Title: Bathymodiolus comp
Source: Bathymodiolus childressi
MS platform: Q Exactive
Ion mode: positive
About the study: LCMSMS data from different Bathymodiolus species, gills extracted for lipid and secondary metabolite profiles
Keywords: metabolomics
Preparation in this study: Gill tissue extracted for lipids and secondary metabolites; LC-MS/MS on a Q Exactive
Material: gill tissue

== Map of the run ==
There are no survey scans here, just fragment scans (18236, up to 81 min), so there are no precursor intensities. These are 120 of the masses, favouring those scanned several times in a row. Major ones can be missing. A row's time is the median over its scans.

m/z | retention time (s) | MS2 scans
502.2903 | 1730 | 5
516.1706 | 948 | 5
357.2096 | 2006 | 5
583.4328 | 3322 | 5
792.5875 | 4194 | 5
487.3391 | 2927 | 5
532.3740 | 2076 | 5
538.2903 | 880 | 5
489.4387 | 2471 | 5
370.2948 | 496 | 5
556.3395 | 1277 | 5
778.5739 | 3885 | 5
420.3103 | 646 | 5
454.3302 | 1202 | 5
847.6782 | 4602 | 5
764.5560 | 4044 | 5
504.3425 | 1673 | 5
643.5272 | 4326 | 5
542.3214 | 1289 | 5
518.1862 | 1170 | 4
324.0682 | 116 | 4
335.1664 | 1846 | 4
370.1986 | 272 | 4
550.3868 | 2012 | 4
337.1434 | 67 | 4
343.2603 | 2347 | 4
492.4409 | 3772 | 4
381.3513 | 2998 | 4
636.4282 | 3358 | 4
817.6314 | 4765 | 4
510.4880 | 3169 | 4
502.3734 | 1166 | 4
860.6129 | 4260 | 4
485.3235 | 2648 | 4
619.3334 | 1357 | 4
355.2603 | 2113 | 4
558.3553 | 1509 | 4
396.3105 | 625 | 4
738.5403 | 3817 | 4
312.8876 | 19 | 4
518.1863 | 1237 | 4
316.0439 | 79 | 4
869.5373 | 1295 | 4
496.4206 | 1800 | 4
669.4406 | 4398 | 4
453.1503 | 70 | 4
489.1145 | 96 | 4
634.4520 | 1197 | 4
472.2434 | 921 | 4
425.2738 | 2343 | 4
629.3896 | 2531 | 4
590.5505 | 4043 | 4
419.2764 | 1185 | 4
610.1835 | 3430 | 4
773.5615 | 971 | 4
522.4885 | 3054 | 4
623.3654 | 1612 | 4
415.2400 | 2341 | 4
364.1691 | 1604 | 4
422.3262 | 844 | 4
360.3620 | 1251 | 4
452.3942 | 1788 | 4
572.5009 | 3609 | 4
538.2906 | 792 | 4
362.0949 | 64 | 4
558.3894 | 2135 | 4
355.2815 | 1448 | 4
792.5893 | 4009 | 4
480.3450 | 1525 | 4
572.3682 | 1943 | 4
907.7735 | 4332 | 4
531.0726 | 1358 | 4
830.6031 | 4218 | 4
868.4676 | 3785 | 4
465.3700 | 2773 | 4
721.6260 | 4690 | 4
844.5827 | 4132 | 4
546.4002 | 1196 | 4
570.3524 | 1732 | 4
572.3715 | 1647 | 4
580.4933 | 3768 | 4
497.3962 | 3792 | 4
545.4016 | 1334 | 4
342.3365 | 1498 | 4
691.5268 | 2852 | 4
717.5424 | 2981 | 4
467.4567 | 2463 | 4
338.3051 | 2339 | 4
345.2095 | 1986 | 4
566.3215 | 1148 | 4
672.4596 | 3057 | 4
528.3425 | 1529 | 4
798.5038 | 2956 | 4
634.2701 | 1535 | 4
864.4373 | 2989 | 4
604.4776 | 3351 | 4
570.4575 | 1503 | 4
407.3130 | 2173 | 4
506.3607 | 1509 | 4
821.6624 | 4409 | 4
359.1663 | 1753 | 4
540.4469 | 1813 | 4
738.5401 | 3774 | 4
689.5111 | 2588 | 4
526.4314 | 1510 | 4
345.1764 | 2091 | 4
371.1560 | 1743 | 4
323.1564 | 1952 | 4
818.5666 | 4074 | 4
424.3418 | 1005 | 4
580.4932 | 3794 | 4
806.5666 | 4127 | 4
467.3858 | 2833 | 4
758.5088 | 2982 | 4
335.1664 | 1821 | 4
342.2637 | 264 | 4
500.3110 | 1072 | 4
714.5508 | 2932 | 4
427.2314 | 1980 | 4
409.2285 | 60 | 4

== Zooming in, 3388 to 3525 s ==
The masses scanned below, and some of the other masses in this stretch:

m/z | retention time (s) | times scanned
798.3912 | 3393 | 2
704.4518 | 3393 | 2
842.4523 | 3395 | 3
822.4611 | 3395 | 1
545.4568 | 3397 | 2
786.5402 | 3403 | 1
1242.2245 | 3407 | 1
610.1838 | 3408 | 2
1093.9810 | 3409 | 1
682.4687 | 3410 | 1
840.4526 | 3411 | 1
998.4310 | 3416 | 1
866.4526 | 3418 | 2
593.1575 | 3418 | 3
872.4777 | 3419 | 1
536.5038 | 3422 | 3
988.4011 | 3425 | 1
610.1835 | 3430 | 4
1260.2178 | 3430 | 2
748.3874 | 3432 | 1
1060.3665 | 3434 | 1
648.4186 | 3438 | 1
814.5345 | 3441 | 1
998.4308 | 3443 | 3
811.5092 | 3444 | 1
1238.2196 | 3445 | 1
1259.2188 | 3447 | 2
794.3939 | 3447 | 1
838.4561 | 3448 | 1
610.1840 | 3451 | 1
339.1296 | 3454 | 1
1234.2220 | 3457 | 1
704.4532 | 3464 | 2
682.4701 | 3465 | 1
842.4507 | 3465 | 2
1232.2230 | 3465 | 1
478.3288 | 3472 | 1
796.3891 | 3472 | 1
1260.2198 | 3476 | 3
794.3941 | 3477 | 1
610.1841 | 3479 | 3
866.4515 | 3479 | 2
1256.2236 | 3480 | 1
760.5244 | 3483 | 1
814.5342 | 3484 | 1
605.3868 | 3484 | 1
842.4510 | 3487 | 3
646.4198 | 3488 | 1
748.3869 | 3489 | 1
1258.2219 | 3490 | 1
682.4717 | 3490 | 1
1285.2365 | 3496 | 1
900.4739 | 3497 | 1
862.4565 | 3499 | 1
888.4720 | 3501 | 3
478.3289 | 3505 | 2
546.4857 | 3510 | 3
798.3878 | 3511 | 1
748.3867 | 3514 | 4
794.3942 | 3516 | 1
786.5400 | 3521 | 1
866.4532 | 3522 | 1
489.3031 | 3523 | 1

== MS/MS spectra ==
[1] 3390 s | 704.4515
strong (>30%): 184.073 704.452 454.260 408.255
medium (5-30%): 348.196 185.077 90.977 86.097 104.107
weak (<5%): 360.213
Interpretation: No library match. No confident formula. By mass alone: 104.107 C5H14NO+, 86.097 C5H12N+.

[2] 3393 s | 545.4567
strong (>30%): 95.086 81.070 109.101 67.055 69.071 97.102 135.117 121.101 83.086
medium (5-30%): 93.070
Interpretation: Tentative composition C35H61O4+.
Peaks:
- 67.055 C5H7+
- 69.071 C5H9+
- 81.070 C6H9+
- 83.086 C6H11+
- 93.070 C7H9+
- 95.086 C7H11+
- 97.102 C7H13+
- 109.101 C8H13+
- 121.101 C9H13+
- 135.117 C10H15+

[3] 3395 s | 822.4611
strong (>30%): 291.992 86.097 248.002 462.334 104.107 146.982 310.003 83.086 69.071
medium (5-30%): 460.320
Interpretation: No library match. No confident formula. By mass alone: 104.107 C5H14NO+, 86.097 C5H12N+, 83.086 C6H11+. Commonly read as 104.107 (choline), though other structures fit.

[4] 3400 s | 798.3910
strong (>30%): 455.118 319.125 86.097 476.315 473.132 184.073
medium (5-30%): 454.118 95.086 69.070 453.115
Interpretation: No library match. No confident formula. By mass alone: 95.086 C7H11+, 86.097 C5H12N+, 69.070 C5H9+.

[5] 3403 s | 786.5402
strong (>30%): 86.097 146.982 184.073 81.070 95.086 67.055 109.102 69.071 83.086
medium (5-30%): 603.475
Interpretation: Tentative composition C44H78NNaO7P+.
Peaks:
- 67.055 C5H7+
- 69.071 C5H9+
- 81.070 C6H9+
- 83.086 C6H11+
- 86.097 C5H12N+
- 95.086 C7H11+
- 109.102 C8H13+
- 146.982 C2H5NaO4P+

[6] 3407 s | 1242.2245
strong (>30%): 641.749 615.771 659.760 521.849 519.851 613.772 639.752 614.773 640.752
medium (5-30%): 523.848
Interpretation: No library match. No confident formula.

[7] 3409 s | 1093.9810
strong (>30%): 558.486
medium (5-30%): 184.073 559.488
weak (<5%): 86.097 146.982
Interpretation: Tentative composition C68H130N2NaO6+. This ion alone may not settle the call. Some main peaks are unassigned, so the spectrum may be mixed.

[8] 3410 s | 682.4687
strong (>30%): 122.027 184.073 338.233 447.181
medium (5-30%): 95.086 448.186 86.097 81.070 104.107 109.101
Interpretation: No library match. Candidate ion formulas, none certain: C38H68NO7S+ 0.19. By mass alone: 109.101 C8H13+, 104.107 C5H14NO+, 95.086 C7H11+, 86.097 C5H12N+, 81.070 C6H9+. Commonly read as 104.107 (choline), though other structures fit.

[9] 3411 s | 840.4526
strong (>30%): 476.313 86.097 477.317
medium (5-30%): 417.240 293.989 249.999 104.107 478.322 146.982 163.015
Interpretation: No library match. No confident formula. By mass alone: 104.107 C5H14NO+, 86.097 C5H12N+.

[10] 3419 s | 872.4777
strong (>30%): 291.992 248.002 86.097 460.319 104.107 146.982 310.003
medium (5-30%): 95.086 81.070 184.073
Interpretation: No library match. No confident formula. By mass alone: 104.107 C5H14NO+, 95.086 C7H11+, 86.097 C5H12N+, 81.070 C6H9+. Commonly read as 104.107 (choline), though other structures fit.

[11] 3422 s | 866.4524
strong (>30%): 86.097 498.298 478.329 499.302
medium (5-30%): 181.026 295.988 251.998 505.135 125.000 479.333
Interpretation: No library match. No confident formula. By mass alone: 86.097 C5H12N+.

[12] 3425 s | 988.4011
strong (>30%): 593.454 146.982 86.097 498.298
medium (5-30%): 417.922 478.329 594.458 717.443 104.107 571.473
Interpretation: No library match. No confident formula. By mass alone: 104.107 C5H14NO+, 86.097 C5H12N+.

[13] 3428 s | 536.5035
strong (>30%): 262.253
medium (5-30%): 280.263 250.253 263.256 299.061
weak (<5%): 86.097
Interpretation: A weak lead: Cer 34:2;O2, C34H65NO3, [M+H]+.
Peaks:
- 250.253 C17H32N+
- 262.253 C18H32N+

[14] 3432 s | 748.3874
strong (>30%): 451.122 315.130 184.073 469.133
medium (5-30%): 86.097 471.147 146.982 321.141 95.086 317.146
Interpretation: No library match. No confident formula. By mass alone: 95.086 C7H11+, 86.097 C5H12N+.

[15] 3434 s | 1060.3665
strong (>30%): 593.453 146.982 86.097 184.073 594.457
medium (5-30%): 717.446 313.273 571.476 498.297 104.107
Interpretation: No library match. No confident formula. By mass alone: 104.107 C5H14NO+, 86.097 C5H12N+.

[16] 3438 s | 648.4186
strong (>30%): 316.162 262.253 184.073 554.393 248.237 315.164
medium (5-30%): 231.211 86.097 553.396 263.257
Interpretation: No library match. No confident formula. By mass alone: 86.097 C5H12N+.

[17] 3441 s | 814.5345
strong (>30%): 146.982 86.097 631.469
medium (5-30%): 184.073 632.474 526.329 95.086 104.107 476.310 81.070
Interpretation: Tentative composition C45H78NNaO8P+.
Peaks:
- 81.070 C6H9+
- 86.097 C5H12N+
- 95.086 C7H11+
- 104.107 C5H14NO+
- 146.982 C2H5NaO4P+
- 526.329 C26H50NNaO6P+
- 631.469 C33H69NaO7P+

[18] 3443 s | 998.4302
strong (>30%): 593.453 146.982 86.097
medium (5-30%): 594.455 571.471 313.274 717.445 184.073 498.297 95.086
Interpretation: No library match. No confident formula. By mass alone: 95.086 C7H11+, 86.097 C5H12N+.

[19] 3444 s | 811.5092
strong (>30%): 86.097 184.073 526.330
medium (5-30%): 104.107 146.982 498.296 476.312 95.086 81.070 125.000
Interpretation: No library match. No confident formula. By mass alone: 104.107 C5H14NO+, 95.086 C7H11+, 86.097 C5H12N+, 81.070 C6H9+. Commonly read as 104.107 (choline), though other structures fit.

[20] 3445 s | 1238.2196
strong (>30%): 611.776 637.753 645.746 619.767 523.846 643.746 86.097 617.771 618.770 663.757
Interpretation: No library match. No confident formula. By mass alone: 86.097 C5H12N+.

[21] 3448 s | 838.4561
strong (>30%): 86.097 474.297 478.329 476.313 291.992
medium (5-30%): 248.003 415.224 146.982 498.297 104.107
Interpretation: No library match. No confident formula. By mass alone: 104.107 C5H14NO+, 86.097 C5H12N+.

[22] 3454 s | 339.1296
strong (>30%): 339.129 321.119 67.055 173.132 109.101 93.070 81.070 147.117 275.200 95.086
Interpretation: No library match. No confident formula. By mass alone: 109.101 C8H13+, 95.086 C7H11+, 93.070 C7H9+, 81.070 C6H9+, 67.055 C5H7+.

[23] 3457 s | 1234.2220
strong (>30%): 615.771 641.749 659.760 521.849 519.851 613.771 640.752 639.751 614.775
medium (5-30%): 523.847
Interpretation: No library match. No confident formula.

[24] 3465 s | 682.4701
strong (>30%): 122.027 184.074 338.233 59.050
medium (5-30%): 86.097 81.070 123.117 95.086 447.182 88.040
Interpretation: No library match. Candidate ion formulas, none certain: C38H68NO7S+ 0.64. The first would be C38H67NO7S as [M+H]+. Assuming C38H68NO7S+: assigned product ions: 338.233 C19H32NO4+, 123.117 C9H15+, 122.027 C3H8NO2S+, 95.086 C7H11+, 88.040 C3H6NO2+, 86.097 C5H12N+, 81.070 C6H9+, 59.050 C3H7O+.

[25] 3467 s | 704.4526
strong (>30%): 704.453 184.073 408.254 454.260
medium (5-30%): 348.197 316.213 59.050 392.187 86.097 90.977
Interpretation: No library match. Candidate ion formulas, none certain: C43H62NO7+ 0.43. By mass alone: 86.097 C5H12N+, 59.050 C3H7O+.

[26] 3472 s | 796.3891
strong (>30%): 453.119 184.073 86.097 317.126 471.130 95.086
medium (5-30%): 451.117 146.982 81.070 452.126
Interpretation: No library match. No confident formula. By mass alone: 95.086 C7H11+, 86.097 C5H12N+, 81.070 C6H9+.

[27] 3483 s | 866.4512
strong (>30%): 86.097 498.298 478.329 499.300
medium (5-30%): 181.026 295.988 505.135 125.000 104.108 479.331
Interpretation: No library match. No confident formula. By mass alone: 104.108 C5H14NO+, 86.097 C5H12N+. Commonly read as 104.108 (choline), though other structures fit.

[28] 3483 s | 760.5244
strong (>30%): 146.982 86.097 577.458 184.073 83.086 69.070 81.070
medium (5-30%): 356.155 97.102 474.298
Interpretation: Likely formula C42H76NO7P ([M+Na]+, ion C42H76NNaO7P+). Likely class: Glycerophospholipids.
Peaks:
- 69.070 C5H9+
- 81.070 C6H9+
- 83.086 C6H11+
- 86.097 C5H12N+
- 97.102 C7H13+
- 146.982 C2H5NaO4P+
- 474.298 C22H46NNaO6P+

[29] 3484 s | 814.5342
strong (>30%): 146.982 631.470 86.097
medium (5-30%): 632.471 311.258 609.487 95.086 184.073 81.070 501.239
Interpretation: Tentative composition C45H78NNaO8P+.
Peaks:
- 81.070 C6H9+
- 86.097 C5H12N+
- 95.086 C7H11+
- 146.982 C2H5NaO4P+
- 501.239 C26H39NaO6P+

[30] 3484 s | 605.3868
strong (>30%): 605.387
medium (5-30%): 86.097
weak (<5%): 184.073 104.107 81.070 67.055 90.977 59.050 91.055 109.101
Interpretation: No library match. No confident formula. By mass alone: 104.107 C5H14NO+, 91.055 C7H7+, 86.097 C5H12N+, 81.070 C6H9+, 67.055 C5H7+, 59.050 C3H7O+. Commonly read as 104.107 (choline), 91.055 (benzyl or tropylium), though other structures fit.

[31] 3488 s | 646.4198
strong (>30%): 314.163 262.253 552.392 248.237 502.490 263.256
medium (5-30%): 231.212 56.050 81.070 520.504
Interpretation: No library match. No confident formula. By mass alone: 81.070 C6H9+.

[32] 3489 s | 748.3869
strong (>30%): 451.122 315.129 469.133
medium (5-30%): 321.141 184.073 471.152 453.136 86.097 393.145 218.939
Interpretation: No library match. No confident formula. By mass alone: 86.097 C5H12N+.

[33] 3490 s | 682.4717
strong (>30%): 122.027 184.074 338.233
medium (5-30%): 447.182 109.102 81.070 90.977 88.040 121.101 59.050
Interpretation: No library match. Candidate ion formulas, none certain: C38H68NO7S+ 0.40. By mass alone: 121.101 C9H13+, 109.102 C8H13+, 88.040 C3H6NO2+, 81.070 C6H9+.

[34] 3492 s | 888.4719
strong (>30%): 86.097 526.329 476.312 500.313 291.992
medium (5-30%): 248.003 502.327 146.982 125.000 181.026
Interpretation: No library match. No confident formula. By mass alone: 86.097 C5H12N+.

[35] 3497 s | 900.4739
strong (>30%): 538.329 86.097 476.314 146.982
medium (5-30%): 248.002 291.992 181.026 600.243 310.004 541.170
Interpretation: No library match. No confident formula. By mass alone: 86.097 C5H12N+.

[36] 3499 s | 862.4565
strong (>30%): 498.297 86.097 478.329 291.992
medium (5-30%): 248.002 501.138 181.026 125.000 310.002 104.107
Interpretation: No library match. No confident formula. By mass alone: 104.107 C5H14NO+, 86.097 C5H12N+.

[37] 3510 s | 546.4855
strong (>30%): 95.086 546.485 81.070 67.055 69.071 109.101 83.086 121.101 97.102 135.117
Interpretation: A weak lead: Cer 33:1;O2, C33H65NO3, [M+Na]+.
Peaks:
- 67.055 C5H7+
- 69.071 C5H9+
- 81.070 C6H9+
- 83.086 C6H11+
- 95.086 C7H11+
- 97.102 C7H13+
- 109.101 C8H13+
- 121.101 C9H13+
- 135.117 C10H15+
- 546.485 C33H65NNaO3+ (precursor)

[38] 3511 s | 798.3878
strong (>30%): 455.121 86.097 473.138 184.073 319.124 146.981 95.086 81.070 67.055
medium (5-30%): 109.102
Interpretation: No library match. No confident formula. By mass alone: 109.102 C8H13+, 95.086 C7H11+, 86.097 C5H12N+, 81.070 C6H9+, 67.055 C5H7+.

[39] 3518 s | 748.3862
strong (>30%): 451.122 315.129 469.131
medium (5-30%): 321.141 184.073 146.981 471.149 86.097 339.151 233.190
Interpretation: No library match. No confident formula. By mass alone: 86.097 C5H12N+.

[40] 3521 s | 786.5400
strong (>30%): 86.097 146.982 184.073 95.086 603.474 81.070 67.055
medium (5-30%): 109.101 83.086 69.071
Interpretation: Tentative composition C44H78NNaO7P+.
Peaks:
- 67.055 C5H7+
- 69.071 C5H9+
- 81.070 C6H9+
- 83.086 C6H11+
- 86.097 C5H12N+
- 95.086 C7H11+
- 109.101 C8H13+
- 146.982 C2H5NaO4P+
- 603.474 C32H69NaO6P+

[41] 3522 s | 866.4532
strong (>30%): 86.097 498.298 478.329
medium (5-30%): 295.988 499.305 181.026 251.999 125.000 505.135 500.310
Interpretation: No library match. No confident formula. By mass alone: 86.097 C5H12N+.

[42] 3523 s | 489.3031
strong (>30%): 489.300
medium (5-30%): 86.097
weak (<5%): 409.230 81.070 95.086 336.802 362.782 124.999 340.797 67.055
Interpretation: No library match. No confident formula. By mass alone: 95.086 C7H11+, 86.097 C5H12N+, 81.070 C6H9+, 67.055 C5H7+.

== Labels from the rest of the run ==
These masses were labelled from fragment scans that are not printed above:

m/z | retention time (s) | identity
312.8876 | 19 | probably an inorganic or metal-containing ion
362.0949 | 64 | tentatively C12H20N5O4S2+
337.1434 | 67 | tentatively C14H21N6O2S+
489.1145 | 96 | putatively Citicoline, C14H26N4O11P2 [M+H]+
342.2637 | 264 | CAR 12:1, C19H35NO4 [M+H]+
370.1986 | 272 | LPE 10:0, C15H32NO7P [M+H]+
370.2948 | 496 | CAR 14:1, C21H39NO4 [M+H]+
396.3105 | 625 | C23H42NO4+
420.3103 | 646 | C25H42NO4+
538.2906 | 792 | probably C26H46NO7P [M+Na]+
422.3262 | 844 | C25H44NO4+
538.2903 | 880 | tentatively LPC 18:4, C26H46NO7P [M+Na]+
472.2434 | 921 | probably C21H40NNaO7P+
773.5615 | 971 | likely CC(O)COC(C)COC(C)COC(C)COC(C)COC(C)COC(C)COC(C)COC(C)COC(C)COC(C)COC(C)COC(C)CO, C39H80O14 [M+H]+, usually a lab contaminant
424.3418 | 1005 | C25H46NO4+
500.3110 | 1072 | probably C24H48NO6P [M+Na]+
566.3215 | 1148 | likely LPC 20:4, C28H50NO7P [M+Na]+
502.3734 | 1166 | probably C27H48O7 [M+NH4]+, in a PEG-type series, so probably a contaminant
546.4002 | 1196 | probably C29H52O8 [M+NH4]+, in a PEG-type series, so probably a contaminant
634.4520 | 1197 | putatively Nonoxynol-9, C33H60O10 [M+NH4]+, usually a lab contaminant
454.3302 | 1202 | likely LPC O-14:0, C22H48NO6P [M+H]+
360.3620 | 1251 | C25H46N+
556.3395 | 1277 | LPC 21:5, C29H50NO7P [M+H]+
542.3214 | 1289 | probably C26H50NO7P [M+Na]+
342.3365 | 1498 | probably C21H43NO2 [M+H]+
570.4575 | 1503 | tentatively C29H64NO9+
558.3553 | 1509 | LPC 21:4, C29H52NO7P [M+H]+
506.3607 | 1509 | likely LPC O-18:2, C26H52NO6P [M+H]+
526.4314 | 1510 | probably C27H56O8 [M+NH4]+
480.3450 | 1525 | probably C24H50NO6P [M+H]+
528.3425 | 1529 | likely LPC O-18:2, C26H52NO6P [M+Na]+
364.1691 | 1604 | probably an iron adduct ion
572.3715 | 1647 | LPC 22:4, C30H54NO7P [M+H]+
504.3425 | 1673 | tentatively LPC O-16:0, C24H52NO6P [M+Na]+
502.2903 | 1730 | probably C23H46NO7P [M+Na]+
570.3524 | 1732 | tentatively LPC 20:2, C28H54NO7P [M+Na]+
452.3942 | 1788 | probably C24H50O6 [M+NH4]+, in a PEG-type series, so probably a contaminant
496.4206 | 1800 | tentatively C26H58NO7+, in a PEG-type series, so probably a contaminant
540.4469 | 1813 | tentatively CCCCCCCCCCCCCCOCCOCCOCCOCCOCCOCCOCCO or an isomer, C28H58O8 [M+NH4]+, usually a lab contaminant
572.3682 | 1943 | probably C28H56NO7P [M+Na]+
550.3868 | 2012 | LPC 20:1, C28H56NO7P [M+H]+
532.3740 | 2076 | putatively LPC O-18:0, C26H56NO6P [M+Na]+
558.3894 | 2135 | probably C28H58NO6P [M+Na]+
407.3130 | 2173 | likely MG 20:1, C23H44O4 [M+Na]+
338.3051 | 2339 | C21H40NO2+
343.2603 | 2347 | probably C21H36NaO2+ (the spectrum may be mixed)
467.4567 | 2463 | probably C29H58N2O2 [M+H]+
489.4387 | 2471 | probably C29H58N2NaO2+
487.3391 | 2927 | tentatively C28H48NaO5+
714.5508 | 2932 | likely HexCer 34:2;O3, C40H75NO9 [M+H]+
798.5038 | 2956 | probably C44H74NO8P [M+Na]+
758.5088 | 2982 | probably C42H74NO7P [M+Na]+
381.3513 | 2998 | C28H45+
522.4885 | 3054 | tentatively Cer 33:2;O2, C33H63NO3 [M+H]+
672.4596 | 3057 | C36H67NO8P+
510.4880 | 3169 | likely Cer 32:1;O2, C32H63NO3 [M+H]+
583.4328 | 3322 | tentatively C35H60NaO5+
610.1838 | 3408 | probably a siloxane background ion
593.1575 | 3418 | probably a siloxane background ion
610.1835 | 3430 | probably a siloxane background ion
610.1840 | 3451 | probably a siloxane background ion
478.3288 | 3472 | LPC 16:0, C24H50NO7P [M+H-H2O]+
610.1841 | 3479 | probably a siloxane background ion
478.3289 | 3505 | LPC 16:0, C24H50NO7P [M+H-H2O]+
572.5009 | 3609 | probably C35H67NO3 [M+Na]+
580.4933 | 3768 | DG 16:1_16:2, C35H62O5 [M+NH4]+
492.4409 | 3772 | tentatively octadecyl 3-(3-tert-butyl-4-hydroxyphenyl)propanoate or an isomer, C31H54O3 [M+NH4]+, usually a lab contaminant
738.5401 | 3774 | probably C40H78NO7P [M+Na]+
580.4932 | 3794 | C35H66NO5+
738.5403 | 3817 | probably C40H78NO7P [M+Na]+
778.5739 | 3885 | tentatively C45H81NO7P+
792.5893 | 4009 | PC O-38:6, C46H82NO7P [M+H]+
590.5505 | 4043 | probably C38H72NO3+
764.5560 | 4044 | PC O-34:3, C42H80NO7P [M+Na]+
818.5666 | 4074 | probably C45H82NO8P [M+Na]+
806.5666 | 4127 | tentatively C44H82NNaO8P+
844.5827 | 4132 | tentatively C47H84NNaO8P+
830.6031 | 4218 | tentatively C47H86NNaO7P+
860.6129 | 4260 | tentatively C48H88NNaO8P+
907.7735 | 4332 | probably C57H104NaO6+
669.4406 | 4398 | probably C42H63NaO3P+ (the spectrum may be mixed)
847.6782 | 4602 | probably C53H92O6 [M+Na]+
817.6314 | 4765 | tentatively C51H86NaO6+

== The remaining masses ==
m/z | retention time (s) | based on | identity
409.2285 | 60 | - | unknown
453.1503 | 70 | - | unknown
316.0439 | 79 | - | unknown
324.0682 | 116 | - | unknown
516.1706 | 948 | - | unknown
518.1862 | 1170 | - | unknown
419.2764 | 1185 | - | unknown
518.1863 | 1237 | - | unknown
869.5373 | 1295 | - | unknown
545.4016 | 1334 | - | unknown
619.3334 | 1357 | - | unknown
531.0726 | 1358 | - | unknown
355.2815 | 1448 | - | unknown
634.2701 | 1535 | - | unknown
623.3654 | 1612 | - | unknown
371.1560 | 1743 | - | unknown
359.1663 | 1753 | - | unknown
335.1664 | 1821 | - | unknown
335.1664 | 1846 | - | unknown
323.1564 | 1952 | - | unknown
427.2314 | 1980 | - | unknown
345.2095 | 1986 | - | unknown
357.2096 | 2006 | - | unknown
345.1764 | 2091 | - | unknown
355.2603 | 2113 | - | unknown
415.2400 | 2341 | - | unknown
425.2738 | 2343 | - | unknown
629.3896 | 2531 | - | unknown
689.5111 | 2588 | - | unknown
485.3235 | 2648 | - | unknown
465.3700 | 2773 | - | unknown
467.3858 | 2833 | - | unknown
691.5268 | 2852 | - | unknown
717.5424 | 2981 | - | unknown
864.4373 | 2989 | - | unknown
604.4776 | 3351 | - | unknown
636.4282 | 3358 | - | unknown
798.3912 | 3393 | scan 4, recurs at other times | unknown (perhaps background, or a peak's tail)
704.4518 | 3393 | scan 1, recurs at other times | unknown (perhaps background, or a peak's tail)
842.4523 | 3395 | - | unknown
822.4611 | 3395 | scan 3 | unknown
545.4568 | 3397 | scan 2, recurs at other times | tentatively C35H61O4+ (perhaps background, or a peak's tail)
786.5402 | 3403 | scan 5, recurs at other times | tentatively C44H78NNaO7P+ (perhaps background, or a peak's tail)
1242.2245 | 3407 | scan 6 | unknown
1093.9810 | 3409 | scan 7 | tentatively C68H130N2NaO6+ (the spectrum may be mixed)
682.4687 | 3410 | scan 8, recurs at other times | unknown (perhaps background, or a peak's tail)
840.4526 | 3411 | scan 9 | unknown
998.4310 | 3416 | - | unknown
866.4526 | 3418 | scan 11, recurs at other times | unknown (perhaps background, or a peak's tail)
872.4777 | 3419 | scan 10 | unknown
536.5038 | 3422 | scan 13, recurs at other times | tentatively Cer 34:2;O2, C34H65NO3 [M+H]+ (perhaps background, or a peak's tail)
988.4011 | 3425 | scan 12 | unknown
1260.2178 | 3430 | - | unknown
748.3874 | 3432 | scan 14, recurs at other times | unknown (perhaps background, or a peak's tail)
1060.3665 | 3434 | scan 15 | unknown
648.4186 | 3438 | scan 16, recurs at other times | unknown (perhaps background, or a peak's tail)
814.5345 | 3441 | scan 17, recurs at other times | tentatively C45H78NNaO8P+ (perhaps background, or a peak's tail)
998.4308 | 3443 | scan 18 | unknown
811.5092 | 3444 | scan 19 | unknown
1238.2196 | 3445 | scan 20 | unknown
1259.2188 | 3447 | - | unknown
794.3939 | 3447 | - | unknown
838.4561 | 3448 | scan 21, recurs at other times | unknown (perhaps background, or a peak's tail)
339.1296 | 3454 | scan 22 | unknown
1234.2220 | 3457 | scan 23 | unknown
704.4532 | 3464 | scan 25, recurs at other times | unknown (perhaps background, or a peak's tail)
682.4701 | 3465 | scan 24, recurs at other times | unknown (perhaps background, or a peak's tail)
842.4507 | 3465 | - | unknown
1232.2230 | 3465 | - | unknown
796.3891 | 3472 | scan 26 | unknown
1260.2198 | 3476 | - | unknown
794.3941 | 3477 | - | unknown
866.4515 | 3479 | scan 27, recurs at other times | unknown (perhaps background, or a peak's tail)
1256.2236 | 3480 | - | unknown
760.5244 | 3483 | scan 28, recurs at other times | probably C42H76NO7P [M+Na]+ (perhaps background, or a peak's tail)
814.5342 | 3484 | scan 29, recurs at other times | tentatively C45H78NNaO8P+ (perhaps background, or a peak's tail)
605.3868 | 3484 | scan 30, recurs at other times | unknown (perhaps background, or a peak's tail)
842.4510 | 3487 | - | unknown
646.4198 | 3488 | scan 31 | unknown
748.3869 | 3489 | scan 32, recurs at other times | unknown (perhaps background, or a peak's tail)
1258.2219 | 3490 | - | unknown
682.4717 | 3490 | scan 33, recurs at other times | unknown (perhaps background, or a peak's tail)
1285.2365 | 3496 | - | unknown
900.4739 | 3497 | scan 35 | unknown
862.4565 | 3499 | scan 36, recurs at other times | unknown (perhaps background, or a peak's tail)
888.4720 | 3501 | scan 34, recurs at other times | unknown (perhaps background, or a peak's tail)
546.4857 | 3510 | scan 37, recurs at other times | tentatively Cer 33:1;O2, C33H65NO3 [M+Na]+ (perhaps background, or a peak's tail)
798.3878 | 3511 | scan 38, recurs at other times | unknown (perhaps background, or a peak's tail)
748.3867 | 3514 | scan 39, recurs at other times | unknown (perhaps background, or a peak's tail)
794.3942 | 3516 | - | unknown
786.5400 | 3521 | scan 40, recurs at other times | tentatively C44H78NNaO7P+ (perhaps background, or a peak's tail)
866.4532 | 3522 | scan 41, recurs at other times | unknown (perhaps background, or a peak's tail)
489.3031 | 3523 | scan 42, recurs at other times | unknown (perhaps background, or a peak's tail)
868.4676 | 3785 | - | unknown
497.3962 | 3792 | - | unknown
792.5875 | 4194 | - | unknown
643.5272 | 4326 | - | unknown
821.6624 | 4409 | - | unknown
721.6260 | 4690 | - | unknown